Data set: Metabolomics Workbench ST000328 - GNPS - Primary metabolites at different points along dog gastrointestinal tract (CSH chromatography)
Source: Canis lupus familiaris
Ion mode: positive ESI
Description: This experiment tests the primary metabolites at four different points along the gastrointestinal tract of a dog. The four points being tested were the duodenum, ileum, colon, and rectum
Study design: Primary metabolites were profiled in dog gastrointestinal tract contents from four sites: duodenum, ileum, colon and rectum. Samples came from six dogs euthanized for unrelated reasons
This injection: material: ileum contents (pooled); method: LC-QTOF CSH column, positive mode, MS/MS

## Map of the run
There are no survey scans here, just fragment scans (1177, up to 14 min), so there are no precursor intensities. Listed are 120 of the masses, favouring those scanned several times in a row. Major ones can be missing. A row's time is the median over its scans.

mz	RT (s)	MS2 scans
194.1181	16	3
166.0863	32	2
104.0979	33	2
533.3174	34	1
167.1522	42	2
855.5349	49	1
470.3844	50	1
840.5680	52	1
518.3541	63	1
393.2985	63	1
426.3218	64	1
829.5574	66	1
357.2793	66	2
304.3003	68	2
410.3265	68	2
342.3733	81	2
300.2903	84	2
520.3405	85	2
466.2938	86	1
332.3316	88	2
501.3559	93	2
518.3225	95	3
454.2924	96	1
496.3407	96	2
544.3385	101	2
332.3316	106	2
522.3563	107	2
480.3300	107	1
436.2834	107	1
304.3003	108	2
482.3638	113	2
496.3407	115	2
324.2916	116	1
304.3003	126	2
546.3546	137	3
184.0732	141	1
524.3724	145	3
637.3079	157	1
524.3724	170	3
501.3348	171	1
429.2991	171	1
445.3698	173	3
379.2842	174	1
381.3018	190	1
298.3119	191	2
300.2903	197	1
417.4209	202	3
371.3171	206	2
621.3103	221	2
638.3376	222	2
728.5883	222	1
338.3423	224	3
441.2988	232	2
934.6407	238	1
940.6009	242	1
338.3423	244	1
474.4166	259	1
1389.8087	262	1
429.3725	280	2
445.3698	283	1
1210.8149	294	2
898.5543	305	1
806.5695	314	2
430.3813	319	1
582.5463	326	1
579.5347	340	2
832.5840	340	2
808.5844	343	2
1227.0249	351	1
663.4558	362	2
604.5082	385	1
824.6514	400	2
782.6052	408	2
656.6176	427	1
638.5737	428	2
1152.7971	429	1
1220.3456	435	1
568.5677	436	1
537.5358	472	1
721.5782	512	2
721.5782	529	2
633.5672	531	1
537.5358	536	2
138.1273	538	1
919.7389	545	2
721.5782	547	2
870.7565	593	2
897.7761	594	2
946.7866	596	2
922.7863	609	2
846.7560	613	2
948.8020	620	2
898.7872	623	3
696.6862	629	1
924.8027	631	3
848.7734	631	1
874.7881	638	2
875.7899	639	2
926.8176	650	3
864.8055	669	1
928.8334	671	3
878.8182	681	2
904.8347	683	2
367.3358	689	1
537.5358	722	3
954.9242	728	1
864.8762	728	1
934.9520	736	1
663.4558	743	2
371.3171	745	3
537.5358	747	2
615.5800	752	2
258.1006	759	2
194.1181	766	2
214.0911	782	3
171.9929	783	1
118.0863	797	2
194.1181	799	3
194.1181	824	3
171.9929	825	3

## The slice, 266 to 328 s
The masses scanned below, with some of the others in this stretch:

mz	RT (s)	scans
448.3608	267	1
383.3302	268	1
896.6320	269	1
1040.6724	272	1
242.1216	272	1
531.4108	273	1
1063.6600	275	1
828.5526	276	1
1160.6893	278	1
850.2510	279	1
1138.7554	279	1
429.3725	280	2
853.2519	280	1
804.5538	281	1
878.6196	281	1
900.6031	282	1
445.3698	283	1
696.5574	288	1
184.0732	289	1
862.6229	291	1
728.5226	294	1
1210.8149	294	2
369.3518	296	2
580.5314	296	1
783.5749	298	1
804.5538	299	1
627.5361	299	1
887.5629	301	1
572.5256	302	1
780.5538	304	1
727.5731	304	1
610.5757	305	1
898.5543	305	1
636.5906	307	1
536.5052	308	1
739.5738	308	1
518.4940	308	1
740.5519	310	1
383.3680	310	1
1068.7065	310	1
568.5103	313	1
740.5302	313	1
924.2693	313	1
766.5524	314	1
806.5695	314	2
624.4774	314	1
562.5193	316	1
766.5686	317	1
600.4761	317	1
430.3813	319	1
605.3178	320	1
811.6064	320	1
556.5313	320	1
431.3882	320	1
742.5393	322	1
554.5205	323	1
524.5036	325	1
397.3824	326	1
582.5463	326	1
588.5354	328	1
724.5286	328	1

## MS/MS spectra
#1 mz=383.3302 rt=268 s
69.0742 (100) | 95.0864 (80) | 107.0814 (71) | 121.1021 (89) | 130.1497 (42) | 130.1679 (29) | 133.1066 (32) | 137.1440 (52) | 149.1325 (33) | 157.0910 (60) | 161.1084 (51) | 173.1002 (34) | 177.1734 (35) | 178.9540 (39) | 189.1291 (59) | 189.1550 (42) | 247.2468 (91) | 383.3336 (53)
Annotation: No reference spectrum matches. No confident formula. Small ions: 149.1325 C11H17+, 107.0814 C3H11N2O2+.

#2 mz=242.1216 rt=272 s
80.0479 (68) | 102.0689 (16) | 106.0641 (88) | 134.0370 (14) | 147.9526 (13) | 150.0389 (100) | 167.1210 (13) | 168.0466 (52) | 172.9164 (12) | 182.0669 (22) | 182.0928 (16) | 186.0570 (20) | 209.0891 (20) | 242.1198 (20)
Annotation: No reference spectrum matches. No confident formula. Mass differences fit C4H8 to 186.0570. Small ions: 106.0641 C7H8N+.

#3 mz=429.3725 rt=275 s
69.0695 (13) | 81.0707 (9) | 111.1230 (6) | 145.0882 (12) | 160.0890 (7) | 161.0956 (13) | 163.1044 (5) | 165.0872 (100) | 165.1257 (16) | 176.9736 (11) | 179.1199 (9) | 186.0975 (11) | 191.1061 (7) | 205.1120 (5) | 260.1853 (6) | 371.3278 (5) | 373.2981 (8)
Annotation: Best ion formula, uncertain: C29H49O2+. A better scan would help confirm this. Much of the strong signal is not assigned to this ion.

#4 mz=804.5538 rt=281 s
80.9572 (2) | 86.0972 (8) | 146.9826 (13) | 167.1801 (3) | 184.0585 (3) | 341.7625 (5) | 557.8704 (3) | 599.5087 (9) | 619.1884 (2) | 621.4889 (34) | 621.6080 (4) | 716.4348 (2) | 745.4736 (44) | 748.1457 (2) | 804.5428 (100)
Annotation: Best ion formula, uncertain: C44H80NNaO8P+. A better scan would help confirm this.

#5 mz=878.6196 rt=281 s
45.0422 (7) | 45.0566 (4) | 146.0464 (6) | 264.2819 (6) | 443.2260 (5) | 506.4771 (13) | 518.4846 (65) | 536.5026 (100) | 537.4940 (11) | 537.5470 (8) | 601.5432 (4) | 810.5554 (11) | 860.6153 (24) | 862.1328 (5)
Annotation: Ion formula C46H88NO14+; adduct and structure open. A better scan would help confirm this.

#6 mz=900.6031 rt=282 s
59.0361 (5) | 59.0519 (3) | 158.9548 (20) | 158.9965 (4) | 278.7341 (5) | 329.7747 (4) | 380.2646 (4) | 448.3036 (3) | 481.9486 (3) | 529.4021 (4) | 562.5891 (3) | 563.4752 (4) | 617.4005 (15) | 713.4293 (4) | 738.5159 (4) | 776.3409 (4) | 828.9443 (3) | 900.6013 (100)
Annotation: Best ion formula, uncertain: C46H87NNaO14+. This ion alone may not settle the call.

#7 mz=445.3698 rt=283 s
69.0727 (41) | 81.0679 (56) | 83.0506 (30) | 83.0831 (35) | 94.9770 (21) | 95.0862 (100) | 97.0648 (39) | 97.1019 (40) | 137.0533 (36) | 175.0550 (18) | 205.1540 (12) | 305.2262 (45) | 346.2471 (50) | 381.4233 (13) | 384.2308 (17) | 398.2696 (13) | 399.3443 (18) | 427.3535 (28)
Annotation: Best ion formula, uncertain: C29H49O3+. Much of the strong signal is not assigned to this ion.

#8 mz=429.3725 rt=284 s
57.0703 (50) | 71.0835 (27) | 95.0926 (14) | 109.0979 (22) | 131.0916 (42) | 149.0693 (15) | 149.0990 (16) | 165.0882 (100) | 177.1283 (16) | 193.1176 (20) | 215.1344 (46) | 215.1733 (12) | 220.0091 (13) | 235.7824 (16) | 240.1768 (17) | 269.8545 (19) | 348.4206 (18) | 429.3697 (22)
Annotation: Best ion formula, uncertain: C29H49O2+. A better scan would help confirm this. Much of the strong signal is not assigned to this ion.

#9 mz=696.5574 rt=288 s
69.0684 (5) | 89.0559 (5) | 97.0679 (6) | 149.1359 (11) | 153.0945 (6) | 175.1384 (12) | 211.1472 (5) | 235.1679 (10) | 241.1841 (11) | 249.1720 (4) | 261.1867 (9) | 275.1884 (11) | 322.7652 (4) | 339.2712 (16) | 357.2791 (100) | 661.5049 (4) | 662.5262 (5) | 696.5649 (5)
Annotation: Best ion formula, uncertain: C44H74NO5+. (p = 0.78).
Annotated peaks: m/z 357.2791 C24H37O2+; m/z 235.1679 C15H23O2+; m/z 211.1472 C16H19+

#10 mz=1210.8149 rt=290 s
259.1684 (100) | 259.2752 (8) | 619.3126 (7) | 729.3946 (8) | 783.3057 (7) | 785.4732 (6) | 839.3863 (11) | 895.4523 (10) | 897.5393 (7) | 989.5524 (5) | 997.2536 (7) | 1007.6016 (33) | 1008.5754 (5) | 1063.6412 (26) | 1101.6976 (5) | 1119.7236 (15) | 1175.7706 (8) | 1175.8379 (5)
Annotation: Best ion formula, uncertain: C61H109N11NaO12+. (p = 0.56).
Annotated peaks: m/z 1007.6016 C52H84N6NaO12+; m/z 259.1684 C17H23O2+

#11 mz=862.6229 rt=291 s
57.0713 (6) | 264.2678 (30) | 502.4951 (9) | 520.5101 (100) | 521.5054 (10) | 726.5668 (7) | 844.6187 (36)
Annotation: Best ion formula, uncertain: C46H88NO13+. A better scan would help confirm this.

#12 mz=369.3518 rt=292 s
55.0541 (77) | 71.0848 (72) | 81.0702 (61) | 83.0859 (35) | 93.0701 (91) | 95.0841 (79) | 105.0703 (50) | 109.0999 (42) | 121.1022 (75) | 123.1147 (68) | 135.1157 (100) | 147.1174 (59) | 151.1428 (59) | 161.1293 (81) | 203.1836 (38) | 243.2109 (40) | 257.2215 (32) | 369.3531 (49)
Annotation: Ion formula C27H45+; adduct and structure open.

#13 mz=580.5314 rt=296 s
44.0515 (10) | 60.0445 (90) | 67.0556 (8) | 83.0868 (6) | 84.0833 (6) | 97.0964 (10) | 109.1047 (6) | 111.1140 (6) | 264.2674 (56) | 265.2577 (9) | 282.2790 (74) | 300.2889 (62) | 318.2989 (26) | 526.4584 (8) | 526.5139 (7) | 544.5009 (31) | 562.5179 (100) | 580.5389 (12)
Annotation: Ion C36H70NO4+, likely [M+H]+ of C36H69NO4; structure open. (p = 0.95).
Annotated peaks: m/z 562.5179 C36H68NO3+ loss of H2O; m/z 318.2989 C18H40NO3+; m/z 300.2889 C18H38NO2+; m/z 282.2790 C18H36NO+; m/z 264.2674 C18H34N+; m/z 60.0445 C2H6NO+

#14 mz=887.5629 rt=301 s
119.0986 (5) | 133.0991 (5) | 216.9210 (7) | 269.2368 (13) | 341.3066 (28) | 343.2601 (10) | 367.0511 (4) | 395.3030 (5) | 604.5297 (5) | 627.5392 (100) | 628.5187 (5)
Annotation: Best ion formula, uncertain: C47H84O13P+.

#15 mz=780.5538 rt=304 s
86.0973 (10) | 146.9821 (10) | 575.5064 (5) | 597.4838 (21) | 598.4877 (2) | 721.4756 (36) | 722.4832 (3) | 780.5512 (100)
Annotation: A weak lead: PC 34:2, C42H80NO8P, [M+Na]+. (p = 0.58).
Annotated peaks: m/z 780.5512 precursor; m/z 721.4756 C39H71NaO8P+ loss of C3H9N; m/z 575.5064 C40H65NO+•; m/z 146.9821 C2H5NaO4P+

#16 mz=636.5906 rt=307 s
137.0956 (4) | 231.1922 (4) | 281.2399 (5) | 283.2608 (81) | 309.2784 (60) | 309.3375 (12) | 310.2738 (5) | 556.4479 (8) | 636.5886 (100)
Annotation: Ion C40H78NO4+, likely [M]+ of C40H78NO4; structure open.

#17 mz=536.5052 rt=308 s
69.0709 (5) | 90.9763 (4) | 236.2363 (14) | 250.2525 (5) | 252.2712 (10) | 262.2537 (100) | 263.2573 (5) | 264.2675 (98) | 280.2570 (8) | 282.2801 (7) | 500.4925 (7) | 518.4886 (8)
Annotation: Lipid: Cer 34:2;O2 (C34H65NO3, [M+H]+).
Annotated peaks: m/z 264.2675 C18H34N+; m/z 250.2525 C17H32N+; m/z 236.2363 C16H30N+

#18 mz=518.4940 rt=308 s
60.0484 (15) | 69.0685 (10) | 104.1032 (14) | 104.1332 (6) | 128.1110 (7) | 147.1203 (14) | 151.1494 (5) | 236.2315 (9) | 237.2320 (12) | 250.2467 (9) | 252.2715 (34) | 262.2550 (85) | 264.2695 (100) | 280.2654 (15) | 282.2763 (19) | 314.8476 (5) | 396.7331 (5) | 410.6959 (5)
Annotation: Appears at about the same time as scan 17, and together they fit one molecule, C34H65NO3, as [M+H]+ there and [M+H-H2O]+ here. [M+H-H2O]+ of Cer 18:1;O2/16:1, C34H65NO3 (rule-based lipid annotation).

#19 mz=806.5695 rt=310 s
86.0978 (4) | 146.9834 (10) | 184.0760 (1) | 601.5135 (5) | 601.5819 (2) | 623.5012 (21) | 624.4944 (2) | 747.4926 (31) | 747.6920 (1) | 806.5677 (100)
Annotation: Probably PC 36:3, C44H82NO8P, as [M+Na]+. (p = 0.81).
Annotated peaks: m/z 806.5677 precursor; m/z 747.4926 C41H73NaO8P+ loss of C3H9N; m/z 601.5135 C37H70NaO4+; m/z 184.0760 C12H10NO+; m/z 146.9834 C4H4O4P+

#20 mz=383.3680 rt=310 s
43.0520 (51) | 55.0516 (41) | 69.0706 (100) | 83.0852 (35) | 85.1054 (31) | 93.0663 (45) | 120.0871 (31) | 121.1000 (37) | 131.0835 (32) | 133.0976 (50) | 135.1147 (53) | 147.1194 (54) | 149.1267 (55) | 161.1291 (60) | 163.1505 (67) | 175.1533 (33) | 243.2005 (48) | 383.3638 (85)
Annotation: Best ion formula, uncertain: C28H47+. Much of the strong signal is not assigned to this ion.

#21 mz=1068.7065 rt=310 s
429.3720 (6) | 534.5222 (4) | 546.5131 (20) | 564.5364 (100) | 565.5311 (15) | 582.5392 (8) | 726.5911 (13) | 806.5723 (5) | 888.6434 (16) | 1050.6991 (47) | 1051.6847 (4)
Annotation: Best ion formula, uncertain: C54H102NO19+. Much of the strong signal is not assigned to this ion.

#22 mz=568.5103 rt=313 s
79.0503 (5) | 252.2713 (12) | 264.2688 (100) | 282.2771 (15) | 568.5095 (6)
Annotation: Probably Cer 38:5;O2, C38H67NO3, as [M+H-H2O]+. (p = 0.76).
Annotated peaks: m/z 568.5095 precursor; m/z 282.2771 C18H36NO+; m/z 264.2688 C18H34N+

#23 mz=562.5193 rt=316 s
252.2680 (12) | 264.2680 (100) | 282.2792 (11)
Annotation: The fragments point to ceramide: Cer 18:1;O2/18:2, C36H67NO3, [M+H]+.
Annotated peaks: m/z 282.2792 C18H36NO+; m/z 264.2680 C18H34N+; m/z 252.2680 C17H34N+

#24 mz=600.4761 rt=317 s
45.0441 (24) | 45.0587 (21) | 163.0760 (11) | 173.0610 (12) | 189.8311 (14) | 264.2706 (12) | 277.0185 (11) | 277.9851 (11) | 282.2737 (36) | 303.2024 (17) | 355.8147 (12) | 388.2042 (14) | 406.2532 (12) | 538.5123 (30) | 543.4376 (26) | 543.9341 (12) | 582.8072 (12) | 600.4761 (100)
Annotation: Appears at about the same time as scan 23, and the two masses fit one molecule, C36H67NO3, as [M+H]+ there and [M+K]+ here. So this ion is probably C36H67KNO3+.

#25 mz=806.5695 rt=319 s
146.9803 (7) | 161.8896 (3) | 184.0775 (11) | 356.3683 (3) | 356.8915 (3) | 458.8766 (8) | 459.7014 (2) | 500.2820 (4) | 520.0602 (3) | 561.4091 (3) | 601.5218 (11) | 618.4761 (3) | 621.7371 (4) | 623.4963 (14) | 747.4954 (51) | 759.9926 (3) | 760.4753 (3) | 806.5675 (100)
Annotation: Probably PC 38:6, C46H80NO8P, as [M+H]+. (p = 0.74).
Annotated peaks: m/z 806.5675 precursor; m/z 747.4954 C43H72O8P+ loss of C3H9N; m/z 623.4963 C34H72O7P+; m/z 601.5218 C42H67NO+•

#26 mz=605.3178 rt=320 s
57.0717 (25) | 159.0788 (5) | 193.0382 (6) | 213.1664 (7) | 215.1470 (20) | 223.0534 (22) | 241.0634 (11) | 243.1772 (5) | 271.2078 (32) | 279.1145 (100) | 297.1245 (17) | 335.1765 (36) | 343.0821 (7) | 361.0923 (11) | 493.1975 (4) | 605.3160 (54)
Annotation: Likely Bis (2,4-di-tert-butylphenyl) pentaerythritol diphosphite, CC(C)(C)c1ccc(OP2OCC3(CO2)COP(Oc2ccc(C(C)(C)C)cc2C(C)(C)C)OC3)c(C(C)(C)C)c1 (C33H50O6P2, [M+H]+). (p = 0.74). Likely class: Benzene and substituted derivatives.
Structure candidates for C33H50O6P2 [M+H]+, most likely first: 74% Bis (2,4-di-tert-butylphenyl) pentaerythritol diphosphite, CC(C)(C)c1ccc(OP2OCC3(CO2)COP(Oc2ccc(C(C)(C)C)cc2C(C)(C)C)OC3)c(C(C)(C)C)c1; 26% other
Annotated peaks: m/z 605.3160 precursor; m/z 335.1765 C19H28O3P+; m/z 279.1145 C15H20O3P+; m/z 193.0382 C3H15O5P2+

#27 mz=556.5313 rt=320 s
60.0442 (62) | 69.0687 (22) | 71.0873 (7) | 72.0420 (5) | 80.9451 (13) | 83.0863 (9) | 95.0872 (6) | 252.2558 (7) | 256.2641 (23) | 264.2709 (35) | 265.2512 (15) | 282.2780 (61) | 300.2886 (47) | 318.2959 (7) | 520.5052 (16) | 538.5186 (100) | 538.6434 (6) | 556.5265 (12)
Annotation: A weak lead: Cer 34:0;O3, C34H69NO4, [M+H]+. (p = 0.68).
Annotated peaks: m/z 556.5265 precursor; m/z 538.5186 C34H68NO3+ loss of H2O; m/z 520.5052 C34H66NO2+ loss of 2 H2O; m/z 300.2886 C18H38NO2+; m/z 282.2780 C18H36NO+; m/z 265.2512 C18H33O+; m/z 69.0687 C5H9+; m/z 60.0442 C2H6NO+

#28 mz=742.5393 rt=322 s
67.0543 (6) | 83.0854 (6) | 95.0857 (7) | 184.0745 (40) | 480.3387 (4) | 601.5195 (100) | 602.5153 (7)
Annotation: Ion formula C41H77NO8P+; adduct and structure open. (p = 0.99). Likely class: Glycerophospholipids.
Annotated peaks: m/z 601.5195 C39H69O4+; m/z 95.0857 C7H11+; m/z 83.0854 C6H11+; m/z 67.0543 C5H7+

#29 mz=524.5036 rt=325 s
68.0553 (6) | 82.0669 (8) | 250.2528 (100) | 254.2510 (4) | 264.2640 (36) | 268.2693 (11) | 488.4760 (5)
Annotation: Probably Cer 33:1;O2, C33H65NO3, as [M+H]+. A better scan would help confirm this. (p = 0.79).
Annotated peaks: m/z 250.2528 C17H32N+

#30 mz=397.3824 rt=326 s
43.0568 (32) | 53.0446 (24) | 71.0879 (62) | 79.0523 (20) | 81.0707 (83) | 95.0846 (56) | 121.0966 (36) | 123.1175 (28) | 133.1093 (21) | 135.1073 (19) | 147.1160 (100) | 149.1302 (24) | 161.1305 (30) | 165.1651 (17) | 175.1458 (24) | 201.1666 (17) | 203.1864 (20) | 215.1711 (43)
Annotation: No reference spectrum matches. No confident formula. Small ions: 147.1160 C11H15+, 121.0966 C4H13N2O2+, 95.0846 C7H11+.

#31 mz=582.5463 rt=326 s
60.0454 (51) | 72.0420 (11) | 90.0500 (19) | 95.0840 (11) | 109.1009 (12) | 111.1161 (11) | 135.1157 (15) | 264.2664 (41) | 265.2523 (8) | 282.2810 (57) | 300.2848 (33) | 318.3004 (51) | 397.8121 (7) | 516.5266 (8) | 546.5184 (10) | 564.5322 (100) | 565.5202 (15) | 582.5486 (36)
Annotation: Ion C36H72NO4+, likely [M+H]+ of C36H71NO4; structure open. A better scan would help confirm this. (p = 0.91).
Annotated peaks: m/z 582.5486 precursor; m/z 564.5322 C36H70NO3+ loss of H2O; m/z 318.3004 C18H40NO3+; m/z 265.2523 C18H33O+; m/z 264.2664 C18H34N+; m/z 135.1157 C10H15+; m/z 111.1161 C8H15+; m/z 109.1009 C8H13+

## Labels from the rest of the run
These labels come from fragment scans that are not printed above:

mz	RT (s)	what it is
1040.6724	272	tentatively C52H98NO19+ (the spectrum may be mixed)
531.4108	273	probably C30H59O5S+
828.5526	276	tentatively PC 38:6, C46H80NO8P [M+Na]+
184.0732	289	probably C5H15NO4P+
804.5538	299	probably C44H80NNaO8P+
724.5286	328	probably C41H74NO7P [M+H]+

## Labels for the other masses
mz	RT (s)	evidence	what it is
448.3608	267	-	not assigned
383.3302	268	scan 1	not assigned
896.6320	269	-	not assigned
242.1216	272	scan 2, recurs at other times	not assigned (perhaps background, or a peak's tail)
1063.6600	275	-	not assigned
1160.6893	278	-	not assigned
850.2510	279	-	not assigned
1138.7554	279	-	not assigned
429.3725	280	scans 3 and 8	tentatively C29H49O2+ (the spectrum may be mixed)
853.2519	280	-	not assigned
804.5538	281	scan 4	tentatively C44H80NNaO8P+
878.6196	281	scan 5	probably C46H88NO14+
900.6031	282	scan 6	tentatively C46H87NNaO14+
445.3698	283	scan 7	tentatively C29H49O3+ (the spectrum may be mixed)
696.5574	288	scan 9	tentatively C44H74NO5+
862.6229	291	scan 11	tentatively C46H88NO13+
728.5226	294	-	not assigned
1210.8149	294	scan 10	tentatively C61H109N11NaO12+
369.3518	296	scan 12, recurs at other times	probably C27H45+ (perhaps background, or a peak's tail)
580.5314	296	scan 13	probably C36H69NO4 [M+H]+
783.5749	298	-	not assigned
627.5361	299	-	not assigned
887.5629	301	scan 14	tentatively C47H84O13P+
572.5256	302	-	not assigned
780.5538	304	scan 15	tentatively PC 34:2, C42H80NO8P [M+Na]+
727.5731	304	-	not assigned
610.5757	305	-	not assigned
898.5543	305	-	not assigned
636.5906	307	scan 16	probably C40H78NO4 [M]+
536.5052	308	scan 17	Cer 34:2;O2, C34H65NO3 [M+H]+
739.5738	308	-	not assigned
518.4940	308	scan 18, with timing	probably [M+H-H2O]+ of the molecule that gives 536.5052 (Cer 34:2;O2)
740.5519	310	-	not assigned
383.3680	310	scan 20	tentatively C28H47+ (the spectrum may be mixed)
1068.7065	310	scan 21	tentatively C54H102NO19+ (the spectrum may be mixed)
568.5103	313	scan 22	likely Cer 38:5;O2, C38H67NO3 [M+H-H2O]+
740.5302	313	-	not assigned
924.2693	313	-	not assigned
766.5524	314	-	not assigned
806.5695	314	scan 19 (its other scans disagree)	likely PC 36:3, C44H82NO8P [M+Na]+
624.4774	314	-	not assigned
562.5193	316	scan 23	Cer 18:1;O2/18:2, C36H67NO3 [M+H]+
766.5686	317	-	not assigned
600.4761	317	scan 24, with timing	probably [M+K]+ of the molecule that gives 562.5193 (Cer 18:1;O2/18:2)
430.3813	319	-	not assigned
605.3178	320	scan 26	likely Bis (2,4-di-tert-butylphenyl) pentaerythritol diphosphite, C33H50O6P2 [M+H]+, usually a lab contaminant
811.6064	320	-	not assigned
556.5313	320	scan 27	tentatively Cer 34:0;O3, C34H69NO4 [M+H]+
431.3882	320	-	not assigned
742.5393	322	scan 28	C41H77NO8P+
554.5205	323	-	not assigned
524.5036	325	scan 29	likely Cer 33:1;O2, C33H65NO3 [M+H]+
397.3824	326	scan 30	not assigned
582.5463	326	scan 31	probably C36H71NO4 [M+H]+
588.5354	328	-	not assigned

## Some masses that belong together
- At 308 s, 2 masses probably come from one molecule, Cer 34:2;O2 (C34H65NO3): 536.5052 [M+H]+ and 518.4940 [M+H-H2O]+.
- At 316 s, 2 masses probably come from one molecule, Cer 18:1;O2/18:2 (C36H67NO3): 562.5193 [M+H]+ and 600.4761 [M+K]+.